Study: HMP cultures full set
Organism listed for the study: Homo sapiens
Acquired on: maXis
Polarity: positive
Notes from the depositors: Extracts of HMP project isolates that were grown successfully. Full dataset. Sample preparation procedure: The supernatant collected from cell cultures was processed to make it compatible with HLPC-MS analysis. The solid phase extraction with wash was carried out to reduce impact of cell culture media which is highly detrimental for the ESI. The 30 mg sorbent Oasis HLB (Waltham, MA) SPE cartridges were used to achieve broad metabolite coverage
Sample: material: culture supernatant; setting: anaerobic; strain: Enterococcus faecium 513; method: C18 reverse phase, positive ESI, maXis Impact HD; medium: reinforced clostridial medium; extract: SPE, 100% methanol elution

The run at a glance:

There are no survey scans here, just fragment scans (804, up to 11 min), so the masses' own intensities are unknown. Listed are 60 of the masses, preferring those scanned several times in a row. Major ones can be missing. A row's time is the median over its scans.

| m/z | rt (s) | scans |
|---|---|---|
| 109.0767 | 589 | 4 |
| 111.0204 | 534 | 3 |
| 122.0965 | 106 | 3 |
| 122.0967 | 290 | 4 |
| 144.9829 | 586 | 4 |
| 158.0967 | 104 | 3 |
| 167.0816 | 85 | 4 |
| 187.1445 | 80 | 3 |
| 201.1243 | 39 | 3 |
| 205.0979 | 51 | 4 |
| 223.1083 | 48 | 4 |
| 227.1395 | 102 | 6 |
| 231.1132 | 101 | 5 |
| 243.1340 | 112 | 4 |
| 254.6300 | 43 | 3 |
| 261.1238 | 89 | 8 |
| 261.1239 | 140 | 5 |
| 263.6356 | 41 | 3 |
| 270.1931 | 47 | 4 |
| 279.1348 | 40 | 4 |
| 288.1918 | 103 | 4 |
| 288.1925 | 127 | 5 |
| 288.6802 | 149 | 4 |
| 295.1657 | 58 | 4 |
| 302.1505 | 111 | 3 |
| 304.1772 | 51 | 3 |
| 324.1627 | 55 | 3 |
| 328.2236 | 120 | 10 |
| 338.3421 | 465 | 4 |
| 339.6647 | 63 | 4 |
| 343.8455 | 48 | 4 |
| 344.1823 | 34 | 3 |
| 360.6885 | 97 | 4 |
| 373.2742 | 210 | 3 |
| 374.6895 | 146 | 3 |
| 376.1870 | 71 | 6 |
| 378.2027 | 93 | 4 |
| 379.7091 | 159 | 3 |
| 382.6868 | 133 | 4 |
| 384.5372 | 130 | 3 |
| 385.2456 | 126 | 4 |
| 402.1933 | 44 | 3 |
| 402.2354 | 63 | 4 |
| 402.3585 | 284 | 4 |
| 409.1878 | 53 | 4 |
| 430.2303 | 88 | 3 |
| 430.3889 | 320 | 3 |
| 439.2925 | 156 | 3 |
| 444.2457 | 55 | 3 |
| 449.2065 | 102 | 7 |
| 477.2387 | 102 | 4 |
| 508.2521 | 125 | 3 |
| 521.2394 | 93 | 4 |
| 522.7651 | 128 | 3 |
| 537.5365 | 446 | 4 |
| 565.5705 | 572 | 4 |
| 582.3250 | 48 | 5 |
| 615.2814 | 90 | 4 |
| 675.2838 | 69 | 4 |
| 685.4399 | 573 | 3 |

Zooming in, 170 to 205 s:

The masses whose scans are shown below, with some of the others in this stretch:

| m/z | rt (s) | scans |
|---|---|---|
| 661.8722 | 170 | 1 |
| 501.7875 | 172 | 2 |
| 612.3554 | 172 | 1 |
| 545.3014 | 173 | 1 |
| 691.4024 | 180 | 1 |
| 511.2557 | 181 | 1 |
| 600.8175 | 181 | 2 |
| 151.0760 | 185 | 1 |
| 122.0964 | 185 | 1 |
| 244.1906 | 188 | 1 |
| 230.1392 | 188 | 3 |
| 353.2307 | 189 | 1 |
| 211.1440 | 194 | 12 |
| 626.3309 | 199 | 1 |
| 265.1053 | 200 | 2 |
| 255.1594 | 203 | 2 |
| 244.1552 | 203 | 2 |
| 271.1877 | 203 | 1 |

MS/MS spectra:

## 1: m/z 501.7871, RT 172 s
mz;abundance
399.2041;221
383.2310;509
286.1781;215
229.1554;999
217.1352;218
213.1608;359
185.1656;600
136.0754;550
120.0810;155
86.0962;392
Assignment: By mass alone: 120.0810 C8H10N+, 86.0962 C5H12N+. Commonly read as 120.0810 (phenylalanine immonium), 86.0962 (leucine or isoleucine immonium), though other structures fit.

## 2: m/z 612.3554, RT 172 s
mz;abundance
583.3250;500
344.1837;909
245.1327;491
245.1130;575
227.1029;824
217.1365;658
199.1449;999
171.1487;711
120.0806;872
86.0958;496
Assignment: By mass alone: 120.0806 C8H10N+, 86.0958 C5H12N+. Commonly read as 120.0806 (phenylalanine immonium), 86.0958 (leucine or isoleucine immonium), though other structures fit.

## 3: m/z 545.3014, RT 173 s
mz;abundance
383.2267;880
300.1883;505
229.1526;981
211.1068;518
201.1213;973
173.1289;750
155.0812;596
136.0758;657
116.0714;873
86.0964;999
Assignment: By mass alone: 116.0714 C5H10NO2+, 86.0964 C5H12N+. Commonly read as 86.0964 (leucine or isoleucine immonium), though other structures fit.

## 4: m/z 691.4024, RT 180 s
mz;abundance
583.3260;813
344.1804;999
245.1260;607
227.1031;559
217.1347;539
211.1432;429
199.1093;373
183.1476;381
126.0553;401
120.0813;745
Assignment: By mass alone: 120.0813 C8H10N+. Commonly read as 120.0813 (phenylalanine immonium), though other structures fit.

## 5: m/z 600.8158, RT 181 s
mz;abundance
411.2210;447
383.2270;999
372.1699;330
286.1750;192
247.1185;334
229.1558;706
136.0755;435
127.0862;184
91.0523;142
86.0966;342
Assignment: By mass alone: 86.0966 C5H12N+. Commonly read as 86.0966 (leucine or isoleucine immonium), though other structures fit.

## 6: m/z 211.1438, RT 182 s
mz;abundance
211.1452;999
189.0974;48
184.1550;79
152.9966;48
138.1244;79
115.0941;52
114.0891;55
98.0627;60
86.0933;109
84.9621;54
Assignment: Tentative composition C11H19N2O2+.

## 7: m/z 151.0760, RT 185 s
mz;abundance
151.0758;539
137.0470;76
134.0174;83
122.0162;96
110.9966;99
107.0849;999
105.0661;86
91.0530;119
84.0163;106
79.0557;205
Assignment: Ion C9H11O2+, likely [M+H]+ of C9H10O2; structure open. Confidence 0.91. Class: Benzene and substituted derivatives. A better scan would help confirm this.
Ranked candidates for C9H10O2 [M+H]+: 3,4-Dimethylbenzoic acid, Cc1ccc(C(=O)O)cc1C, p=21%; Hydrocinnamic acid, O=C(O)CCc1ccccc1, p=8%; 3,5-dimethylbenzoic acid, Cc1cc(C)cc(C(=O)O)c1, p=7%; 2,3-dimethylbenzoic acid, Cc1cccc(C(=O)O)c1C, p=6%; 2,4-dimethylbenzoic acid, Cc1ccc(C(=O)O)c(C)c1, p=5%; other, p=53%
Peak formulas, by exact mass: 91.0530 = C7H7+ loss of C2H4O2; 107.0849 = C8H11+ loss of CO2; 151.0758 = precursor

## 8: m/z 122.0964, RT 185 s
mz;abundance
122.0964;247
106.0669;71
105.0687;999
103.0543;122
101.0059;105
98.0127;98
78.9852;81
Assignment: The ion is C8H12N+. Confidence 0.97. Class: Benzene and substituted derivatives. A better scan would help confirm this.
Peak formulas, by exact mass: 105.0687 = C8H9+ loss of NH3; 122.0964 = precursor

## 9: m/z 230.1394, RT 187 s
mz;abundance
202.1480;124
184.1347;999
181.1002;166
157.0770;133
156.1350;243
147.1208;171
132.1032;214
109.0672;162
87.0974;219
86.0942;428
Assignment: Ion C11H20NO4+, likely [M+H]+ of C11H19NO4; structure open.

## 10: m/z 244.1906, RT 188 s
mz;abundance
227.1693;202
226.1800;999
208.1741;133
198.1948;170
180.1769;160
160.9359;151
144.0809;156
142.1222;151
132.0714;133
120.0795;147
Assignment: Ion C13H26NO3+, likely [M+H]+ of C13H25NO3; structure open.

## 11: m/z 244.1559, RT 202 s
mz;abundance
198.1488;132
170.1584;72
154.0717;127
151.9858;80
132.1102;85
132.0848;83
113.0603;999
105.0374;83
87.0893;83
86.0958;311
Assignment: The ion is C12H22NO4+. Confidence 0.91. Class: Carboxylic acids and derivatives. A better scan would help confirm this.
Peak formulas, by exact mass: 86.0958 = C5H12N+; 113.0603 = C6H9O2+; 198.1488 = C11H20NO2+ loss of CH2O2

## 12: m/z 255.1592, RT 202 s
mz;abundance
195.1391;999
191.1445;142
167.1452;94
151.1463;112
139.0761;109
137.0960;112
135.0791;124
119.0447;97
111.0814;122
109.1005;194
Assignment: Ion C14H23O4+, likely [M+H]+ of C14H22O4; structure open. A better scan would help confirm this. Confidence 0.73.
Peak formulas, by exact mass: 109.1005 = C8H13+; 111.0814 = C7H11O+; 137.0960 = C9H13O+; 139.0761 = C8H11O2+; 191.1445 = C13H19O+ loss of CH2O2 + H2O; 195.1391 = C12H19O2+ loss of C2H4O2

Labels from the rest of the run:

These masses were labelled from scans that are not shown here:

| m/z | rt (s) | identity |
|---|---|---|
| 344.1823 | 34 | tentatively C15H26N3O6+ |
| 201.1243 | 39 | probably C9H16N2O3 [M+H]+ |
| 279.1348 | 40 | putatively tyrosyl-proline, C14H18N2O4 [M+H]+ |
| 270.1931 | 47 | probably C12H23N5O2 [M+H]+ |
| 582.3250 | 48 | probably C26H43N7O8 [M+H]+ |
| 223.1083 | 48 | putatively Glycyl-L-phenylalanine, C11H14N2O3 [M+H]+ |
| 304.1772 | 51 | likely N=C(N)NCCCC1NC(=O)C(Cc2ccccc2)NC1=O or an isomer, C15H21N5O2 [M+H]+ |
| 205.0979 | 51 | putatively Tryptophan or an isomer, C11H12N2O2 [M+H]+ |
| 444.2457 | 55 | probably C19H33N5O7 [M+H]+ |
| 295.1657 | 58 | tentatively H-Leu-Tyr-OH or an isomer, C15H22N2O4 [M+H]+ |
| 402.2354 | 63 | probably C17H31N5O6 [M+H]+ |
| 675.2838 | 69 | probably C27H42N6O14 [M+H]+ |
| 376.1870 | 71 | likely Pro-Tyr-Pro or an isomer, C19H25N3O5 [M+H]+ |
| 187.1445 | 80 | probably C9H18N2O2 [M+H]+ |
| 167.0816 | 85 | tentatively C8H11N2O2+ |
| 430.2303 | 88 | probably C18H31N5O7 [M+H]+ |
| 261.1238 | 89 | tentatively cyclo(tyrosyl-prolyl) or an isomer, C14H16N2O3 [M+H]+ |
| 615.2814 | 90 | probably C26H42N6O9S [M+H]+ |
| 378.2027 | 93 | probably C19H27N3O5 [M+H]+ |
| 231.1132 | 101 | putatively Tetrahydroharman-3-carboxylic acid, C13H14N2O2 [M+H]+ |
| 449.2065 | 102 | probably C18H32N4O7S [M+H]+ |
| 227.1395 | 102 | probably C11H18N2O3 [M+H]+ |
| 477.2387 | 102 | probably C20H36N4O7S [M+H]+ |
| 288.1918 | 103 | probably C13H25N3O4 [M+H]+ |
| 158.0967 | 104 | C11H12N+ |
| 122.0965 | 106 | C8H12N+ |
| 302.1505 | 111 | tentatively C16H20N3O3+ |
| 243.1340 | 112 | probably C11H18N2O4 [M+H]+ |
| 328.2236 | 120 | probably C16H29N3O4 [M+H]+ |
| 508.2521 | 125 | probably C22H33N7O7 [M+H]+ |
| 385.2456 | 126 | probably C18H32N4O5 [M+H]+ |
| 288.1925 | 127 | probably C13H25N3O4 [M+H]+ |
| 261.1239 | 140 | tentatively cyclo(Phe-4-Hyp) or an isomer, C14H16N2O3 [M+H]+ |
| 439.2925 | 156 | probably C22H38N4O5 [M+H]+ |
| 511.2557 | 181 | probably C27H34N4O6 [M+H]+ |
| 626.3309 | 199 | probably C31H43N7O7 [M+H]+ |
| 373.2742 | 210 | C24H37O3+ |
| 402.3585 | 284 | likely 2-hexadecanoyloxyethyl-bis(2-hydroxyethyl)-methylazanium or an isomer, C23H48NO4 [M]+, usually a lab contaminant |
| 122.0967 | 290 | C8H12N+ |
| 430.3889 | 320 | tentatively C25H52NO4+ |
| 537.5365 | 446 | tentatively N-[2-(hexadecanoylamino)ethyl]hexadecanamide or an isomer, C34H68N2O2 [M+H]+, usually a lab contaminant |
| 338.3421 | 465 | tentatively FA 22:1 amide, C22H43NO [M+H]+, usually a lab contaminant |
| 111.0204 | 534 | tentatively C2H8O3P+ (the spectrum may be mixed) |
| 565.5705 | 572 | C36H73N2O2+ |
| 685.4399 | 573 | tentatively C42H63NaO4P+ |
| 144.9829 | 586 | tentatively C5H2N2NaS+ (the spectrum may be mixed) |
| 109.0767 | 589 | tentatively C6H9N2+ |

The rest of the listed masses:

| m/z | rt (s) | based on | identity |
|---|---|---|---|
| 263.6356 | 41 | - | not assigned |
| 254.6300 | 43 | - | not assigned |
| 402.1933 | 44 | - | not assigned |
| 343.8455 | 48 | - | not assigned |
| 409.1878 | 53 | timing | probably [2M+H]+ of the molecule that gives 205.0979 (putatively Tryptophan or an isomer) |
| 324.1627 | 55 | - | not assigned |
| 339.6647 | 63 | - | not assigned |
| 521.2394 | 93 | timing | probably [2M+H]+ of the molecule that gives 261.1238 (tentatively cyclo(tyrosyl-prolyl) or an isomer) |
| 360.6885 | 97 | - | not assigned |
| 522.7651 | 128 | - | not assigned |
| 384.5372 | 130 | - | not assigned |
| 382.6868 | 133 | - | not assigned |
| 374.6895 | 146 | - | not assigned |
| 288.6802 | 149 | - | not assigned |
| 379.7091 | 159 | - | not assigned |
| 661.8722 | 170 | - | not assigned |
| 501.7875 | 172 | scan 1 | not assigned |
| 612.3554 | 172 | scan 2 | not assigned |
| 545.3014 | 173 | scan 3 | not assigned |
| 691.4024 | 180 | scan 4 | not assigned |
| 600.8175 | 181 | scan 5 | not assigned |
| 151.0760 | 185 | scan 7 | probably C9H10O2 [M+H]+ |
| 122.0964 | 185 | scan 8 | probably C8H12N+ |
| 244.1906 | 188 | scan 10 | probably C13H25NO3 [M+H]+ |
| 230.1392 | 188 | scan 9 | probably C11H19NO4 [M+H]+ |
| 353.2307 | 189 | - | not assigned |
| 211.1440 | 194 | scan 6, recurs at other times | tentatively C11H19N2O2+ (perhaps background, or a peak's tail) |
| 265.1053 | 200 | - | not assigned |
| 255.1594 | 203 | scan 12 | probably C14H22O4 [M+H]+ |
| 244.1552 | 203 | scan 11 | probably C12H22NO4+ |
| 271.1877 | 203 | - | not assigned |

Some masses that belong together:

- At 51 s, 2 masses probably come from one molecule, putatively Tryptophan or an isomer (C11H12N2O2): 205.0979 [M+H]+ and 409.1878 [2M+H]+.
- At 89 s, 2 masses probably come from one molecule, tentatively cyclo(tyrosyl-prolyl) or an isomer (C14H16N2O3): 261.1238 [M+H]+ and 521.2394 [2M+H]+.